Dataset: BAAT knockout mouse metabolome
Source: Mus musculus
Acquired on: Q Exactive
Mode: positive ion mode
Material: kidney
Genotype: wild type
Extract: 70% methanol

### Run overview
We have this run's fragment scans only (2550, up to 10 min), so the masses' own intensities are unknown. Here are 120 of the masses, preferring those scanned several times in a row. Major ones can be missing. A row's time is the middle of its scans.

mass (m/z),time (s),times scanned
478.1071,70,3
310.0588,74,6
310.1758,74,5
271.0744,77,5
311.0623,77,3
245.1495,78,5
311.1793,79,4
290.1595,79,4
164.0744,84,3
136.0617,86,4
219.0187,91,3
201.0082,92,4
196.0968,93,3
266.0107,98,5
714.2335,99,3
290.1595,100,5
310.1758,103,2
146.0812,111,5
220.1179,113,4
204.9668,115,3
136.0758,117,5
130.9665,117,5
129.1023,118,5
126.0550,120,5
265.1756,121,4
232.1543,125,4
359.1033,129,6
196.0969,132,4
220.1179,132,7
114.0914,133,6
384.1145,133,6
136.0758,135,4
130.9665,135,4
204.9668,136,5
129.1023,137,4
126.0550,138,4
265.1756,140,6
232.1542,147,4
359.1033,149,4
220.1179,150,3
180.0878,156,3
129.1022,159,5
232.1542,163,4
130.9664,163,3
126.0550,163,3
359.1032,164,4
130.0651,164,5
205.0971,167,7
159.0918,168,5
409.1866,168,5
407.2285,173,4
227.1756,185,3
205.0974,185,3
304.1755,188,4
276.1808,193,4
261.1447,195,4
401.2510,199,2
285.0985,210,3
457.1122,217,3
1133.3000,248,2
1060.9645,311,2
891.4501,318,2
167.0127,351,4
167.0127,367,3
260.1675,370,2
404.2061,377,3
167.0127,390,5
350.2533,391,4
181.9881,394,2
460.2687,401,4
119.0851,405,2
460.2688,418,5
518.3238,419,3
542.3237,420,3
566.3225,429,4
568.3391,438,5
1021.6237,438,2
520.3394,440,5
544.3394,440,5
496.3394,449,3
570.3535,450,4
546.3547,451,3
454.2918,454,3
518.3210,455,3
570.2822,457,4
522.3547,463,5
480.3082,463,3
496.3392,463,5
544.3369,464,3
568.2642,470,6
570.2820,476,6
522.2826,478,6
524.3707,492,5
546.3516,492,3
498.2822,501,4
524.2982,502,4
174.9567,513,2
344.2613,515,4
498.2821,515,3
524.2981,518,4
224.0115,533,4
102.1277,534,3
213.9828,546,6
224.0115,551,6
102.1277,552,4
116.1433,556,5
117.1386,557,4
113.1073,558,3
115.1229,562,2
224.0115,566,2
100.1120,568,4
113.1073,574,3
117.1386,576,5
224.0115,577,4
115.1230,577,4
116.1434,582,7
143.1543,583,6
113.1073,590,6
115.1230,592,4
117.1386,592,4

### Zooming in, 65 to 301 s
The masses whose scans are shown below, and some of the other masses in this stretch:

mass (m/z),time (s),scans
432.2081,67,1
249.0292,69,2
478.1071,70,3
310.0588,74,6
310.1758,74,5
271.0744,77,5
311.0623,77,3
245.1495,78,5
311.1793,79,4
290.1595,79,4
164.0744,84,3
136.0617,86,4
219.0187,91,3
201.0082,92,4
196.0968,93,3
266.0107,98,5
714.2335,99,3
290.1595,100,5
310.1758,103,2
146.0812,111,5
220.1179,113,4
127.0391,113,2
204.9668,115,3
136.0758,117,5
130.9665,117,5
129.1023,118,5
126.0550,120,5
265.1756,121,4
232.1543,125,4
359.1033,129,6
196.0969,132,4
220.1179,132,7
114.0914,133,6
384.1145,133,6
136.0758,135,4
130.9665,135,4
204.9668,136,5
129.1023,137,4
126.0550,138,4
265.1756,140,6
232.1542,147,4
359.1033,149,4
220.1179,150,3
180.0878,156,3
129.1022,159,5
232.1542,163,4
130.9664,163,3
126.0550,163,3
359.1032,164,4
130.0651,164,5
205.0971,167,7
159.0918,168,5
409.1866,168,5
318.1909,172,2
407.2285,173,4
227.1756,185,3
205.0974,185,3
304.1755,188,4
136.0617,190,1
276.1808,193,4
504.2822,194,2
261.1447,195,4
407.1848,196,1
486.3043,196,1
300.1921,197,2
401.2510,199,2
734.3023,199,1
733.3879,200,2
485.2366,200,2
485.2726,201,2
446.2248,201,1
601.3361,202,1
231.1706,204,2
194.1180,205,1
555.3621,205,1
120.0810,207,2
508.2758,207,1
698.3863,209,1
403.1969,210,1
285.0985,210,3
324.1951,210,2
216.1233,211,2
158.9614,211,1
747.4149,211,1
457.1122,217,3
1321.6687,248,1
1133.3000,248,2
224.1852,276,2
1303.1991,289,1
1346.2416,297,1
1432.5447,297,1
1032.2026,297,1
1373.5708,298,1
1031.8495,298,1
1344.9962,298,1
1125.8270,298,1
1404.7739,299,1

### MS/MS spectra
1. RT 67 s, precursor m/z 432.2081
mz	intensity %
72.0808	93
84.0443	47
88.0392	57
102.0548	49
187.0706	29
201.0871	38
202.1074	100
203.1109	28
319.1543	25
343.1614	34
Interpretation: Fragments with one fitting formula: 102.0548 C4H8NO2+, 88.0392 C3H6NO2+, 84.0443 C4H6NO+, 72.0808 C4H10N+. Often a marker: 84.0443 (glutamate or glutamine fragment); isomers are possible. No confident formula. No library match.

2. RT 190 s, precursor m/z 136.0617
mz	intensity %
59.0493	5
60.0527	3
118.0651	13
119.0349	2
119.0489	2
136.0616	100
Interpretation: The ion is C5H6N5+.

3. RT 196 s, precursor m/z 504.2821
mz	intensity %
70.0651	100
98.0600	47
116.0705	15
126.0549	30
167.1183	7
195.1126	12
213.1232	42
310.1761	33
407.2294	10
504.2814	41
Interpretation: [M+H]+ of C25H37N5O6; probably O=C(O)C1CCCN1C(=O)C1CCCN1C(=O)C1CCCN1C(=O)C1CCCN1C(=O)C1CCCN1 or a near isomer. Confidence 0.79.
Peak assignments: m/z 70.0651 C4H8N+; m/z 98.0600 C5H8NO+; m/z 116.0705 C5H10NO2+; m/z 126.0549 C6H8NO2+; m/z 167.1183 C9H15N2O+; m/z 195.1126 C10H15N2O2+; m/z 213.1232 C10H17N2O3+; m/z 310.1761 C15H24N3O4+; m/z 407.2294 C20H31N4O5+; m/z 504.2814 precursor

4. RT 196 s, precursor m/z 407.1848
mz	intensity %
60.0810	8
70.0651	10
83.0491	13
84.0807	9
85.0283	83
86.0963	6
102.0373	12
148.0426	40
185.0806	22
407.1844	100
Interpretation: Fragments with one fitting formula: 86.0963 C5H12N+, 85.0283 C4H5O2+, 84.0807 C5H10N+, 83.0491 C5H7O+, 70.0651 C4H8N+, 60.0810 C3H10N+. Often a marker: 85.0283 (the acylcarnitine marker); isomers are possible. Ranked ion formulas (unconfirmed): C17H31N2O7S+ 0.15. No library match.

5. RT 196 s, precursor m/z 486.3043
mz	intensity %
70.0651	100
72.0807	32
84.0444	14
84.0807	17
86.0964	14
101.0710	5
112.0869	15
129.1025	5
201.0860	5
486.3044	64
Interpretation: Ion C21H40N7O6+, likely [M+H]+ of C21H39N7O6; structure open. Confidence 0.86.
Peak assignments: m/z 70.0651 C4H8N+; m/z 72.0807 C4H10N+; m/z 84.0444 C4H6NO+; m/z 84.0807 C5H10N+; m/z 86.0964 C5H12N+; m/z 101.0710 C4H9N2O+; m/z 112.0869 C5H10N3+; m/z 129.1025 C6H13N2O+; m/z 201.0860 C8H13N2O4+; m/z 486.3044 precursor
Chance of each structure for C21H39N7O6 [M+H]+: CCC(C)C(NC(=O)C(NC(=O)C1CCCN1C(=O)C(N)CCCNC(=N)N)C(C)O)C(=O)O (in silico): 0.09; CC(C)CC(NC(=O)C(NC(=O)C1CCCN1C(=O)C(N)CCCNC(=N)N)C(C)O)C(=O)O (in silico): 0.07; none of these: 0.84

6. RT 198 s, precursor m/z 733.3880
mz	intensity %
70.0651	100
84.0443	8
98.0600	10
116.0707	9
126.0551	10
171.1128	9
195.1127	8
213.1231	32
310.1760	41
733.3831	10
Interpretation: Tentative composition C34H53N8O10+. Confidence 0.52.
Peak assignments: m/z 70.0651 C4H8N+; m/z 84.0443 C4H6NO+; m/z 98.0600 C5H8NO+; m/z 116.0707 C5H10NO2+; m/z 126.0551 C6H8NO2+; m/z 171.1128 C8H15N2O2+; m/z 195.1127 C10H15N2O2+; m/z 213.1231 C10H17N2O3+; m/z 310.1760 C15H24N3O4+; m/z 733.3831 precursor

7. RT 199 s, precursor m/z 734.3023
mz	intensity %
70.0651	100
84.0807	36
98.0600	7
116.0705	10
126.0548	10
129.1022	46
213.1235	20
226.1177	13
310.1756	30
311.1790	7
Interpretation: Tentative composition C29H48N7O13S+. Confidence 0.65.
Peak assignments: m/z 70.0651 C4H8N+; m/z 84.0807 C5H10N+; m/z 98.0600 C5H8NO+; m/z 116.0705 C5H10NO2+; m/z 126.0548 C6H8NO2+; m/z 129.1022 C6H13N2O+; m/z 213.1235 C10H17N2O3+; m/z 226.1177 C10H16N3O3+; m/z 310.1756 C15H24N3O4+

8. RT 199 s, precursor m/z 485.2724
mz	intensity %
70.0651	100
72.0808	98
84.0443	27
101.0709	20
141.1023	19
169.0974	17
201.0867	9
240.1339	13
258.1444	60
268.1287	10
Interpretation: Ion C21H37N6O7+, likely [M+H]+ of C21H36N6O7; structure open. Confidence 0.85.
Peak assignments: m/z 70.0651 C4H8N+; m/z 72.0808 C4H10N+; m/z 84.0443 C4H6NO+; m/z 101.0709 C4H9N2O+; m/z 141.1023 C7H13N2O+; m/z 169.0974 C8H13N2O2+; m/z 201.0867 C8H13N2O4+; m/z 240.1339 C11H18N3O3+; m/z 258.1444 C11H20N3O4+; m/z 268.1287 C12H18N3O4+
Chance of each structure for C21H36N6O7 [M+H]+: CC(NC(=O)C(C)NC(=O)C1CCCN1C(=O)C(CCC(N)=O)NC(=O)C(N)C(C)C)C(=O)O (in silico): 0.18; none of these: 0.82

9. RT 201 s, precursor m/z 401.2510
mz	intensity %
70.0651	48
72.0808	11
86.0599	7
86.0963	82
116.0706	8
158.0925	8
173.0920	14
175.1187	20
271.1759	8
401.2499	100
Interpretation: Tentative composition C17H33N6O5+. Confidence 0.57.
Peak assignments: m/z 70.0651 C4H8N+; m/z 72.0808 C4H10N+; m/z 86.0599 C4H8NO+; m/z 86.0963 C5H12N+; m/z 116.0706 C5H10NO2+; m/z 158.0925 C6H12N3O2+; m/z 173.0920 C7H13N2O3+; m/z 175.1187 C6H15N4O2+; m/z 271.1759 C12H23N4O3+; m/z 401.2499 precursor

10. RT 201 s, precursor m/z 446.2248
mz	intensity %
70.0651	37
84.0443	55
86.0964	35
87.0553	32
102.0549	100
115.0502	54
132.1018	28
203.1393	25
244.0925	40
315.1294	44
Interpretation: [M+H]+ of C18H31N5O8; a weak lead is CC(C)CC(NC(=O)C(C)NC(=O)C(CCC(=O)O)NC(=O)CNC(=O)CN)C(=O)O or something close to it. Confidence 0.51.
Peak assignments: m/z 70.0651 C4H8N+; m/z 84.0443 C4H6NO+; m/z 86.0964 C5H12N+; m/z 87.0553 C3H7N2O+; m/z 102.0549 C4H8NO2+; m/z 115.0502 C4H7N2O2+; m/z 132.1018 C6H14NO2+; m/z 203.1393 C9H19N2O3+; m/z 244.0925 C9H14N3O5+; m/z 315.1294 C12H19N4O6+
Chance of each structure for C18H31N5O8 [M+H]+: CC(C)CC(NC(=O)C(C)NC(=O)C(CCC(=O)O)NC(=O)CNC(=O)CN)C(=O)O: 0.18; none of these: 0.82

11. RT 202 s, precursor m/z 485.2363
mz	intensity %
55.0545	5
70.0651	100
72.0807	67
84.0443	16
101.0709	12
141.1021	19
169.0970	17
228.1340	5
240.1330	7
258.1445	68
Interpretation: Tentative composition C23H34N4NaO6+. Another ion of the same compound would help confirm this. Confidence 0.59.
Peak assignments: m/z 55.0545 C4H7+; m/z 70.0651 C4H8N+; m/z 72.0807 C4H10N+; m/z 84.0443 C4H6NO+; m/z 101.0709 C4H9N2O+; m/z 141.1021 C7H13N2O+; m/z 169.0970 C8H13N2O2+; m/z 228.1340 C10H18N3O3+; m/z 258.1445 C11H20N3O4+

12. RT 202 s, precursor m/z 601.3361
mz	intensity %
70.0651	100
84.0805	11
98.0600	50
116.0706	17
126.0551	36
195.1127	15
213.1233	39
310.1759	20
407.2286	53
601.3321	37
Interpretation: [M+H]+ of C30H44N6O7; probably O=C(O)C1CCCN1C(=O)C1CCCN1C(=O)C1CCCN1C(=O)C1CCCN1C(=O)C1CCCN1C(=O)C1CCCN1 or a near isomer. Confidence 0.74.
Peak assignments: m/z 70.0651 C4H8N+; m/z 84.0805 C5H10N+; m/z 98.0600 C5H8NO+; m/z 116.0706 C5H10NO2+; m/z 126.0551 C6H8NO2+; m/z 195.1127 C10H15N2O2+; m/z 213.1233 C10H17N2O3+; m/z 310.1759 C15H24N3O4+; m/z 407.2286 C20H31N4O5+; m/z 601.3321 precursor

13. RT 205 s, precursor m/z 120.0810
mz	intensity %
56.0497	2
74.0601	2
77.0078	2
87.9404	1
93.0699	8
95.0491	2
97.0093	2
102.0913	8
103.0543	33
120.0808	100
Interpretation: The ion is C8H10N+. A better scan would help confirm this. Confidence 0.96.
Peak assignments: m/z 56.0497 C3H6N+; m/z 93.0699 C7H9+; m/z 103.0543 C8H7+; m/z 120.0808 precursor

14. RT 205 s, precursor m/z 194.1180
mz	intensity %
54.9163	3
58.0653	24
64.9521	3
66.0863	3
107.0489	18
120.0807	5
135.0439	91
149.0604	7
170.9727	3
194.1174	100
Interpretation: Tentatively (4-carboxyphenyl)methyl-trimethylazanium, C[N+](C)(C)Cc1ccc(C(=O)O)cc1 (C11H16NO2, [M]+). Confidence 0.57.
Peak assignments: m/z 58.0653 C3H8N+; m/z 107.0489 C7H7O+; m/z 120.0807 C8H10N+; m/z 135.0439 C8H7O2+; m/z 149.0604 C9H9O2+; m/z 194.1174 precursor
Chance of each structure for C11H16NO2 [M]+: (4-carboxyphenyl)methyl-trimethylazanium, C[N+](C)(C)Cc1ccc(C(=O)O)cc1: 0.57; (3-carboxyphenyl)methyl-trimethylazanium, C[N+](C)(C)Cc1cccc(C(=O)O)c1: 0.06; none of these: 0.37

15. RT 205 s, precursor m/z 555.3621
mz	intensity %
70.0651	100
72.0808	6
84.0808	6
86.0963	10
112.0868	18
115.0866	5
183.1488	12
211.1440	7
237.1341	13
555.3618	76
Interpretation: Ion C25H47N8O6+, likely [M+H]+ of C25H46N8O6; structure open. Confidence 0.77.
Peak assignments: m/z 70.0651 C4H8N+; m/z 72.0808 C4H10N+; m/z 84.0808 C5H10N+; m/z 86.0963 C5H12N+; m/z 112.0868 C5H10N3+; m/z 115.0866 C5H11N2O+; m/z 183.1488 C10H19N2O+; m/z 211.1440 C11H19N2O2+; m/z 237.1341 C11H17N4O2+; m/z 555.3618 precursor

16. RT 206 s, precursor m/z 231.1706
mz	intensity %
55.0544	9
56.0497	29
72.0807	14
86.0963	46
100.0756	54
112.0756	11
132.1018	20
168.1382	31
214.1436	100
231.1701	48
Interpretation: [M+H]+ of C11H22N2O3; a weak lead is 2-(5-aminopentanoylamino)-4-methylpentanoic acid, CC(C)CC(NC(=O)CCCCN)C(=O)O or something close to it. Confidence 0.56.
Peak assignments: m/z 55.0544 C4H7+; m/z 56.0497 C3H6N+; m/z 72.0807 C4H10N+; m/z 86.0963 C5H12N+; m/z 100.0756 C5H10NO+; m/z 112.0756 C6H10NO+; m/z 132.1018 C6H14NO2+; m/z 168.1382 C10H18NO+; m/z 214.1436 C11H20NO3+; m/z 231.1701 precursor

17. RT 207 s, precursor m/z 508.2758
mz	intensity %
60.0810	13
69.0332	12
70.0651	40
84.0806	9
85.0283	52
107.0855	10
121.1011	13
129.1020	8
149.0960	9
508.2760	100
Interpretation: Tentative composition C24H38N5O7+. Another ion of the same compound would help confirm this. Confidence 0.61.
Peak assignments: m/z 60.0810 C3H10N+; m/z 69.0332 C4H5O+; m/z 70.0651 C4H8N+; m/z 84.0806 C5H10N+; m/z 85.0283 C4H5O2+; m/z 107.0855 C8H11+; m/z 121.1011 C9H13+; m/z 129.1020 C6H13N2O+; m/z 149.0960 C10H13O+; m/z 508.2760 precursor

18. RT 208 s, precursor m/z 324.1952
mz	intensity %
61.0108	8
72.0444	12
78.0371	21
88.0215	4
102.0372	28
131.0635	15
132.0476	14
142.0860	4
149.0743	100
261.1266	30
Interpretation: Fragments with one fitting formula: 72.0444 C3H6NO+. Ranked ion formulas (unconfirmed): C13H30N3O4S+ 0.22. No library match.

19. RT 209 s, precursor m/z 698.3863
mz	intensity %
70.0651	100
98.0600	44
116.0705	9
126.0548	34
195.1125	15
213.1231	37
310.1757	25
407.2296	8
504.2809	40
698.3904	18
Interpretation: [M+H]+ of C35H51N7O8; probably O=C(O)C1CCCN1C(=O)C1CCCN1C(=O)C1CCCN1C(=O)C1CCCN1C(=O)C1CCCN1C(=O)C1CCCN1C(=O)C1CCCN1 or a near isomer. Confidence 0.72. Likely class: Carboxylic acids and derivatives.
Peak assignments: m/z 70.0651 C4H8N+; m/z 98.0600 C5H8NO+; m/z 116.0705 C5H10NO2+; m/z 126.0548 C6H8NO2+; m/z 195.1125 C10H15N2O2+; m/z 213.1231 C10H17N2O3+; m/z 310.1757 C15H24N3O4+; m/z 504.2809 C25H38N5O6+; m/z 698.3904 precursor

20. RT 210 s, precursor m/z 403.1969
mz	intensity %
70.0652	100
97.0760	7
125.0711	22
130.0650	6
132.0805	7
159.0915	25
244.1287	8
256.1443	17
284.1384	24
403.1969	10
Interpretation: [M+H]+ of C20H26N4O5; probably CC(O)C(NC(=O)C(Cc1c[nH]c2ccccc12)NC(=O)C1CCCN1)C(=O)O or a near isomer. Confidence 0.75. Likely class: Carboxylic acids and derivatives.
Peak assignments: m/z 70.0652 C4H8N+; m/z 97.0760 C5H9N2+; m/z 125.0711 C6H9N2O+; m/z 130.0650 C9H8N+; m/z 132.0805 C9H10N+; m/z 159.0915 C10H11N2+; m/z 244.1287 C10H18N3O4+; m/z 256.1443 C15H18N3O+; m/z 284.1384 C16H18N3O2+; m/z 403.1969 precursor

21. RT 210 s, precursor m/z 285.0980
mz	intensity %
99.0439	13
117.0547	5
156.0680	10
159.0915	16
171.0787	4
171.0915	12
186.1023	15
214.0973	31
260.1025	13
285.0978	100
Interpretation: Tentative composition C13H17O7+. Possibly formed in the source.

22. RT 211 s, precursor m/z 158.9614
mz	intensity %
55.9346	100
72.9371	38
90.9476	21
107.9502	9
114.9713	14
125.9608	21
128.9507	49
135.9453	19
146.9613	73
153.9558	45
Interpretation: Reads as salt cluster ion. Confidence 0.80.

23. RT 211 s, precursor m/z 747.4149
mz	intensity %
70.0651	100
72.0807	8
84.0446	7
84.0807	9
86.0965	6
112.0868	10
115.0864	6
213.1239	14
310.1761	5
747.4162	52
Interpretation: Fragments with one fitting formula: 115.0864 C5H11N2O+, 112.0868 C5H10N3+, 86.0965 C5H12N+, 84.0807 C5H10N+, 84.0446 C4H6NO+, 72.0807 C4H10N+, 70.0651 C4H8N+. Often a marker: 70.0651 (proline immonium); isomers are possible. No confident formula. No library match.

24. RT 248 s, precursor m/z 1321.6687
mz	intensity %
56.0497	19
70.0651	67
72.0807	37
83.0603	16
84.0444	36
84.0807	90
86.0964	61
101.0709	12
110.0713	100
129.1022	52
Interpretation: Fragments with one fitting formula: 129.1022 C6H13N2O+, 110.0713 C5H8N3+, 101.0709 C4H9N2O+, 86.0964 C5H12N+, 84.0807 C5H10N+, 84.0444 C4H6NO+, 83.0603 C4H7N2+, 72.0807 C4H10N+, 70.0651 C4H8N+, 56.0497 C3H6N+. Often a marker: 110.0713 (histidine immonium), 86.0964 (leucine or isoleucine immonium), 84.0807 (lysine or pipecolate immonium); isomers are possible. No confident formula. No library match.

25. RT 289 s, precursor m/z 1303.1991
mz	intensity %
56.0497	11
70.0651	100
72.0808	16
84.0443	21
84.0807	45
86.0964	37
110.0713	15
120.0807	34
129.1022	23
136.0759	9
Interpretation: Fragments with one fitting formula: 136.0759 C8H10NO+, 129.1022 C6H13N2O+, 120.0807 C8H10N+, 110.0713 C5H8N3+, 86.0964 C5H12N+, 84.0807 C5H10N+, 84.0443 C4H6NO+, 72.0808 C4H10N+, 70.0651 C4H8N+, 56.0497 C3H6N+. Often a marker: 120.0807 (phenylalanine immonium), 86.0964 (leucine or isoleucine immonium), 84.0807 (lysine or pipecolate immonium); isomers are possible. No confident formula. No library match.

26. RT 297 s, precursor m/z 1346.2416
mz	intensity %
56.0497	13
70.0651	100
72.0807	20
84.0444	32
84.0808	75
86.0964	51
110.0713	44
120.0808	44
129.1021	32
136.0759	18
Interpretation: Fragments with one fitting formula: 136.0759 C8H10NO+, 129.1021 C6H13N2O+, 120.0808 C8H10N+, 110.0713 C5H8N3+, 86.0964 C5H12N+, 84.0808 C5H10N+, 84.0444 C4H6NO+, 72.0807 C4H10N+, 70.0651 C4H8N+, 56.0497 C3H6N+. Often a marker: 136.0759 (tyrosine immonium), 120.0808 (phenylalanine immonium), 110.0713 (histidine immonium); isomers are possible. No confident formula. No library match.

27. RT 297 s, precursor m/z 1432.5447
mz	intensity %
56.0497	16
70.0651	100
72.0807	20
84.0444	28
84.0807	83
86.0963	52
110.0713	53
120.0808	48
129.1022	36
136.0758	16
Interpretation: Fragments with one fitting formula: 136.0758 C8H10NO+, 129.1022 C6H13N2O+, 120.0808 C8H10N+, 110.0713 C5H8N3+, 86.0963 C5H12N+, 84.0807 C5H10N+, 84.0444 C4H6NO+, 72.0807 C4H10N+, 70.0651 C4H8N+, 56.0497 C3H6N+. Often a marker: 136.0758 (tyrosine immonium), 120.0808 (phenylalanine immonium), 110.0713 (histidine immonium); isomers are possible. No confident formula. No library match.

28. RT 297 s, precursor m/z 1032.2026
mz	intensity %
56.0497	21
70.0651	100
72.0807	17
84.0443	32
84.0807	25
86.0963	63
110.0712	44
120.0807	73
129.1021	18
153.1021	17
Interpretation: Fragments with one fitting formula: 153.1021 C8H13N2O+, 129.1021 C6H13N2O+, 120.0807 C8H10N+, 110.0712 C5H8N3+, 86.0963 C5H12N+, 84.0807 C5H10N+, 84.0443 C4H6NO+, 72.0807 C4H10N+, 70.0651 C4H8N+, 56.0497 C3H6N+. Often a marker: 120.0807 (phenylalanine immonium), 110.0712 (histidine immonium), 86.0963 (leucine or isoleucine immonium); isomers are possible. No confident formula. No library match.

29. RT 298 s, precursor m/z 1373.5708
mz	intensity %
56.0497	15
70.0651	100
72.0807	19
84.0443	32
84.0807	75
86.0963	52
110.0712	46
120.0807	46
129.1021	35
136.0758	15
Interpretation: Fragments with one fitting formula: 136.0758 C8H10NO+, 129.1021 C6H13N2O+, 120.0807 C8H10N+, 110.0712 C5H8N3+, 86.0963 C5H12N+, 84.0807 C5H10N+, 84.0443 C4H6NO+, 72.0807 C4H10N+, 70.0651 C4H8N+, 56.0497 C3H6N+. Often a marker: 136.0758 (tyrosine immonium), 120.0807 (phenylalanine immonium), 110.0712 (histidine immonium); isomers are possible. No confident formula. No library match.

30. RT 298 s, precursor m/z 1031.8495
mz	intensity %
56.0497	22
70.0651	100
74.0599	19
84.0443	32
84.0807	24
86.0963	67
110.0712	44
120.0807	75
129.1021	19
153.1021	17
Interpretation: Fragments with one fitting formula: 153.1021 C8H13N2O+, 129.1021 C6H13N2O+, 120.0807 C8H10N+, 110.0712 C5H8N3+, 86.0963 C5H12N+, 84.0807 C5H10N+, 84.0443 C4H6NO+, 74.0599 C3H8NO+, 70.0651 C4H8N+, 56.0497 C3H6N+. Often a marker: 120.0807 (phenylalanine immonium), 110.0712 (histidine immonium), 86.0963 (leucine or isoleucine immonium); isomers are possible. No confident formula. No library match.

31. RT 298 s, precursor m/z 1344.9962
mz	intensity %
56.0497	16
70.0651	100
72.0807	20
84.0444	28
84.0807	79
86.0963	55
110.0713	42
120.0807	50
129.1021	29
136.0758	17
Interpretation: Fragments with one fitting formula: 136.0758 C8H10NO+, 129.1021 C6H13N2O+, 120.0807 C8H10N+, 110.0713 C5H8N3+, 86.0963 C5H12N+, 84.0807 C5H10N+, 84.0444 C4H6NO+, 72.0807 C4H10N+, 70.0651 C4H8N+, 56.0497 C3H6N+. Often a marker: 136.0758 (tyrosine immonium), 120.0807 (phenylalanine immonium), 110.0713 (histidine immonium); isomers are possible. No confident formula. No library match.

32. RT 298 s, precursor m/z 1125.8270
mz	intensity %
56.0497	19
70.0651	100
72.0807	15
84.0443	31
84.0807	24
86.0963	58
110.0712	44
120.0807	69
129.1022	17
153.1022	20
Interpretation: Fragments with one fitting formula: 153.1022 C8H13N2O+, 129.1022 C6H13N2O+, 120.0807 C8H10N+, 110.0712 C5H8N3+, 86.0963 C5H12N+, 84.0807 C5H10N+, 84.0443 C4H6NO+, 72.0807 C4H10N+, 70.0651 C4H8N+, 56.0497 C3H6N+. Often a marker: 120.0807 (phenylalanine immonium), 110.0712 (histidine immonium), 86.0963 (leucine or isoleucine immonium); isomers are possible. No confident formula. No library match.

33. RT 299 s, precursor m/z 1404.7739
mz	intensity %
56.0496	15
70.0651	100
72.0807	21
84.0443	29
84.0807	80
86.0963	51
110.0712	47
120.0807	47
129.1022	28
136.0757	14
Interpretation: Fragments with one fitting formula: 136.0757 C8H10NO+, 129.1022 C6H13N2O+, 120.0807 C8H10N+, 110.0712 C5H8N3+, 86.0963 C5H12N+, 84.0807 C5H10N+, 84.0443 C4H6NO+, 72.0807 C4H10N+, 70.0651 C4H8N+, 56.0496 C3H6N+. Often a marker: 120.0807 (phenylalanine immonium), 110.0712 (histidine immonium), 86.0963 (leucine or isoleucine immonium); isomers are possible. No confident formula. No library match.

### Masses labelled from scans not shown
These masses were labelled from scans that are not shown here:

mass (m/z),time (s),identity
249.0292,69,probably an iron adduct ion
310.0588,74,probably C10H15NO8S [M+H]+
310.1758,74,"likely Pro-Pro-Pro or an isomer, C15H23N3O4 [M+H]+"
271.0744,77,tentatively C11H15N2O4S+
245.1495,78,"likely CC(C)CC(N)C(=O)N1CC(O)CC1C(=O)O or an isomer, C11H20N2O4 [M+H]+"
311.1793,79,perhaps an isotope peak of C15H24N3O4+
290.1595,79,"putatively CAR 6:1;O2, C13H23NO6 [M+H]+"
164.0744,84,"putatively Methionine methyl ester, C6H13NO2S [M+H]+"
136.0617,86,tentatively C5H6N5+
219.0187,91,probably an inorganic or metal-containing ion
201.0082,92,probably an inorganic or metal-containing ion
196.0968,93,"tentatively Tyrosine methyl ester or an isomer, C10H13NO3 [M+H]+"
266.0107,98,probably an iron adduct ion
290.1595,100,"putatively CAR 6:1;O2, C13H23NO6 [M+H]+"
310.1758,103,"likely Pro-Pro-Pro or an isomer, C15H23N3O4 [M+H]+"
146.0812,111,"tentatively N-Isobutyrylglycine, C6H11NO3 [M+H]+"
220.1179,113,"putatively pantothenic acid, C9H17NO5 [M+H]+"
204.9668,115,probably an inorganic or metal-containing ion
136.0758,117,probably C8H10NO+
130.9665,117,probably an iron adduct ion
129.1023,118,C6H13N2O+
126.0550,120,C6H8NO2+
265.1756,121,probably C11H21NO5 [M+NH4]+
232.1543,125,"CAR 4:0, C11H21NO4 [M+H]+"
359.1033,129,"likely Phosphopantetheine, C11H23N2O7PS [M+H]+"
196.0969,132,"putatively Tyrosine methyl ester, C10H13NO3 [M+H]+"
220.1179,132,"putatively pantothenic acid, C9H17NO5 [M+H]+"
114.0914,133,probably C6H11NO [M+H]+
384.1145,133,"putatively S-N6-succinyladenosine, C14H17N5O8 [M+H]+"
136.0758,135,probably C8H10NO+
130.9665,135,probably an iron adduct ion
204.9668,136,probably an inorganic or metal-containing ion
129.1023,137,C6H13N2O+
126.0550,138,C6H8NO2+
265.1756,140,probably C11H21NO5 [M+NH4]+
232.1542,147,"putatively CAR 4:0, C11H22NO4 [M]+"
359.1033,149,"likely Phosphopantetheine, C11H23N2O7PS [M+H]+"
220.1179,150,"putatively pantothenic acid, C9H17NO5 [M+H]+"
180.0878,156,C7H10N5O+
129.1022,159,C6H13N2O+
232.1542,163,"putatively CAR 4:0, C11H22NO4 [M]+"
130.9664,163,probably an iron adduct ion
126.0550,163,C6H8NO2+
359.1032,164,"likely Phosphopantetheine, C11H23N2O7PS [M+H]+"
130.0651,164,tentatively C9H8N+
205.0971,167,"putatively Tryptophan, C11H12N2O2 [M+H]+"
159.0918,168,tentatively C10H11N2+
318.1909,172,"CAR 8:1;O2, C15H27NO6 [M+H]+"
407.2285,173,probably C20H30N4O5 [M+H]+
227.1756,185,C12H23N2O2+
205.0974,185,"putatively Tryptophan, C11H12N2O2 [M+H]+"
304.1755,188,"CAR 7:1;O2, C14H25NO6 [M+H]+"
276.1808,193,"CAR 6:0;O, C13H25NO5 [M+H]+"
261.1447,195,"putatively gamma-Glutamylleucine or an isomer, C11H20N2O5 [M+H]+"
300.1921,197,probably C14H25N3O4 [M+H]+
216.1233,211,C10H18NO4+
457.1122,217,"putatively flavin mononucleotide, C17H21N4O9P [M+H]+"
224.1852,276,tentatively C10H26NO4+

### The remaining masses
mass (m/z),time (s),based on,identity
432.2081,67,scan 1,unknown
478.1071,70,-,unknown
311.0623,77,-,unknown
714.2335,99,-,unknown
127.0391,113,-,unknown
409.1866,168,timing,probably [2M+H]+ of the molecule that gives 205.0971 (putatively Tryptophan)
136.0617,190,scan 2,probably C5H6N5+
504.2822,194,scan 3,"likely O=C(O)C1CCCN1C(=O)C1CCCN1C(=O)C1CCCN1C(=O)C1CCCN1C(=O)C1CCCN1 or an isomer, C25H37N5O6 [M+H]+"
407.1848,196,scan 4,unknown
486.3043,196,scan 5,probably C21H39N7O6 [M+H]+
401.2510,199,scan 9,tentatively C17H33N6O5+
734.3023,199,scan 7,tentatively C29H48N7O13S+
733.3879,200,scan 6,tentatively C34H53N8O10+
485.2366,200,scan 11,tentatively C23H34N4NaO6+
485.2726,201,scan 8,probably C21H36N6O7 [M+H]+
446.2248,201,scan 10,"tentatively CC(C)CC(NC(=O)C(C)NC(=O)C(CCC(=O)O)NC(=O)CNC(=O)CN)C(=O)O or an isomer, C18H31N5O8 [M+H]+"
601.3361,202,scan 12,"likely O=C(O)C1CCCN1C(=O)C1CCCN1C(=O)C1CCCN1C(=O)C1CCCN1C(=O)C1CCCN1C(=O)C1CCCN1 or an isomer, C30H44N6O7 [M+H]+, usually a lab contaminant"
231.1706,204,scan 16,"tentatively 2-(5-aminopentanoylamino)-4-methylpentanoic acid or an isomer, C11H22N2O3 [M+H]+"
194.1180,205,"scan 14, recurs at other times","tentatively (4-carboxyphenyl)methyl-trimethylazanium, C11H16NO2 [M]+, usually a lab contaminant (perhaps background, or a peak's tail)"
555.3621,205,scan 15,probably C25H46N8O6 [M+H]+
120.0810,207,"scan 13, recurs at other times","probably C8H10N+ (perhaps background, or a peak's tail)"
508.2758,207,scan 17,tentatively C24H38N5O7+
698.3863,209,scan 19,"likely O=C(O)C1CCCN1C(=O)C1CCCN1C(=O)C1CCCN1C(=O)C1CCCN1C(=O)C1CCCN1C(=O)C1CCCN1C(=O)C1CCCN1 or an isomer, C35H51N7O8 [M+H]+"
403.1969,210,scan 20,"likely CC(O)C(NC(=O)C(Cc1c[nH]c2ccccc12)NC(=O)C1CCCN1)C(=O)O or an isomer, C20H26N4O5 [M+H]+"
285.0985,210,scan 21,tentatively C13H17O7+
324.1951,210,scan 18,unknown
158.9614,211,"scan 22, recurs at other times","probably a salt cluster ion (perhaps background, or a peak's tail)"
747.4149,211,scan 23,unknown
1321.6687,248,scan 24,unknown
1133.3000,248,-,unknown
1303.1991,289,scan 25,unknown
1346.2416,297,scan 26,unknown
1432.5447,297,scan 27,unknown
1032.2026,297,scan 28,unknown
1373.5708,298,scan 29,unknown
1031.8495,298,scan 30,unknown
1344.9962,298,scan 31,unknown
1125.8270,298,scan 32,unknown
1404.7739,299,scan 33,unknown

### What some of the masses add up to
- At 167 s, 2 masses probably come from one molecule, putatively Tryptophan (C11H12N2O2): 205.0971 [M+H]+ and 409.1866 [2M+H]+.